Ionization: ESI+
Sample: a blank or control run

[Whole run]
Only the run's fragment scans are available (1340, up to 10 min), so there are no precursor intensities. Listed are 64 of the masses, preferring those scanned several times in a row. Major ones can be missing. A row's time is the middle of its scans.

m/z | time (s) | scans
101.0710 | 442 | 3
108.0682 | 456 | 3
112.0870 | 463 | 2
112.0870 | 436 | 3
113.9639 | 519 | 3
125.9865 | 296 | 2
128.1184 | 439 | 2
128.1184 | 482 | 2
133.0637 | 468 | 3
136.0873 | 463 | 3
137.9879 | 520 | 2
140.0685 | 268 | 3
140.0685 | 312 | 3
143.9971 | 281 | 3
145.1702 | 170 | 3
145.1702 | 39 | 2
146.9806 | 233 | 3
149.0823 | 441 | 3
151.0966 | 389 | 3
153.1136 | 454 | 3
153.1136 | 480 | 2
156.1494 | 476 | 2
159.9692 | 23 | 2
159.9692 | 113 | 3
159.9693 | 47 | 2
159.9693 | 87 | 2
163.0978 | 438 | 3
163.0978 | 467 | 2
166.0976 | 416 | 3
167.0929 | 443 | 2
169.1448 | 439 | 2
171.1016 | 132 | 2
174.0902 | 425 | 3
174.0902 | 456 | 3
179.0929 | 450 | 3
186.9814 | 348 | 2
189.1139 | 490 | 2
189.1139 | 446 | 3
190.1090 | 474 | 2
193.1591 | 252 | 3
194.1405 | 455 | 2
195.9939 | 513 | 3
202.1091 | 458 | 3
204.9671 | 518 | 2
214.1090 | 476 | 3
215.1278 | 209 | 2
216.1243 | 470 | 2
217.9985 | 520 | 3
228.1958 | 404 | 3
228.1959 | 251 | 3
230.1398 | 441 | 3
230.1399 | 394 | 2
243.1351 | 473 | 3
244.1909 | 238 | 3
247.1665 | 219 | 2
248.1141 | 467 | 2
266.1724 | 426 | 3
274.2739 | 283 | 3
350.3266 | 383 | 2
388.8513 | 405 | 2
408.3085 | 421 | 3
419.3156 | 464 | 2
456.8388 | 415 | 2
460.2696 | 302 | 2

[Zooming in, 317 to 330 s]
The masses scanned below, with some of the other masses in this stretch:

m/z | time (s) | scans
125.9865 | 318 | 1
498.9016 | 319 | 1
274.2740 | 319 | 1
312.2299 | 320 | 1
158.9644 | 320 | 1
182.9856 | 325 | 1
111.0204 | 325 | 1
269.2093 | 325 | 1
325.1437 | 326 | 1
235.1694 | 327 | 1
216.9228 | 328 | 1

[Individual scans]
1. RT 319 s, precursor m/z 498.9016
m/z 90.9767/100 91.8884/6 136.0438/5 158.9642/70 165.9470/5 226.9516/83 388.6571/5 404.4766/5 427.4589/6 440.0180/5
Reads as salt cluster ion. Confidence 0.96.

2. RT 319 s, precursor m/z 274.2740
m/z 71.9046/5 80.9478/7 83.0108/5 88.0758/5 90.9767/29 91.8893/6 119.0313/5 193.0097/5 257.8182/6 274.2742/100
Tentative composition C16H36NO2+.

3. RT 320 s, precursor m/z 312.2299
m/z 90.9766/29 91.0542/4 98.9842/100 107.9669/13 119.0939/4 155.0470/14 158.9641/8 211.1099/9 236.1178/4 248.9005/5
Ion C14H35NO4P+, likely [M+NH4]+ of C14H31O4P; structure open. Confidence 0.84. Likely class: Organic phosphoric acids and derivatives.
Ranked candidates for C14H31O4P [M+NH4]+:
dibutyl hexyl phosphate, CCCCCCOP(=O)(OCCCC)OCCCC: 27%
something else: 73%
Peak formulas, by exact mass:
211.1099 C8H20O4P+ (loss of C6H15N)
155.0470 C4H12O4P+ (loss of C10H23N)
98.9842 H4O4P+

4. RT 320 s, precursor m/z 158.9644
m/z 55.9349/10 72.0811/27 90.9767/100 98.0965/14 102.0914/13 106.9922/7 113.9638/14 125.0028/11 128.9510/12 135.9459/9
Reads as salt cluster ion. A better scan would help confirm this. Confidence 0.78.

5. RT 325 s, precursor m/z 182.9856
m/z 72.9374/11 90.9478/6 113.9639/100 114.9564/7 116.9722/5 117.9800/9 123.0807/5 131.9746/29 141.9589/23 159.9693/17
Reads as inorganic or metal-containing ion. Confidence 0.80.

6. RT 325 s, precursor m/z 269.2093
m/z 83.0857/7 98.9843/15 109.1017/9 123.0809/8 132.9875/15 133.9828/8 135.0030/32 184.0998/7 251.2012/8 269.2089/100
Tentative composition C14H30NaO3+. This ion alone may not settle the call.

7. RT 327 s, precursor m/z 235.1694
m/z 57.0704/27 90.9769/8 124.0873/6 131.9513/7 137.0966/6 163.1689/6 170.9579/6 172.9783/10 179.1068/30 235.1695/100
Likely 3,5-Ditert-butyl-4-hydroxybenzaldehyde, CC(C)(C)c1cc(C=O)cc(C(C)(C)C)c1O (C15H22O2, [M+H]+). Confidence 0.81.
Ranked candidates for C15H22O2 [M+H]+:
3,5-Ditert-butyl-4-hydroxybenzaldehyde, CC(C)(C)c1cc(C=O)cc(C(C)(C)C)c1O: 81%
3,5-Di-tert-butylsalicylaldehyde, CC(C)(C)c1cc(C=O)c(O)c(C(C)(C)C)c1: 8%
something else: 11%
Peak formulas, by exact mass:
235.1695 C15H23O2+ precursor
179.1068 C11H15O2+ (*c1cc(C=O)cc(C(C)(C)C)c1O)
137.0966 C9H13O+ (loss of C6H10O)
57.0704 C4H9+ (*C(C)(C)C)

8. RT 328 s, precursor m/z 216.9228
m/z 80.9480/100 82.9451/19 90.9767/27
Reads as salt cluster ion (C2O2ClF3Na3+). Confidence 0.97.

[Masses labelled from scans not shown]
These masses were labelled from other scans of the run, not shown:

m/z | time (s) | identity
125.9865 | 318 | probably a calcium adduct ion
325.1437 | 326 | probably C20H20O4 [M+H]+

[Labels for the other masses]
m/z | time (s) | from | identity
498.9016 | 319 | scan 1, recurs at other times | probably a salt cluster ion (perhaps background, or a peak's tail)
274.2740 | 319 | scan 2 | tentatively C16H36NO2+
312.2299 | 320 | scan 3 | probably C14H31O4P [M+NH4]+
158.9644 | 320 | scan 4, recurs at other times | probably a salt cluster ion (perhaps background, or a peak's tail)
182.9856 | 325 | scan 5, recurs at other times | probably an inorganic or metal-containing ion (perhaps background, or a peak's tail)
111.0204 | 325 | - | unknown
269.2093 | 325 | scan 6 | tentatively C14H30NaO3+
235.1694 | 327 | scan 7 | likely 3,5-Ditert-butyl-4-hydroxybenzaldehyde, C15H22O2 [M+H]+, usually a lab contaminant
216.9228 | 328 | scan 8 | probably a salt cluster ion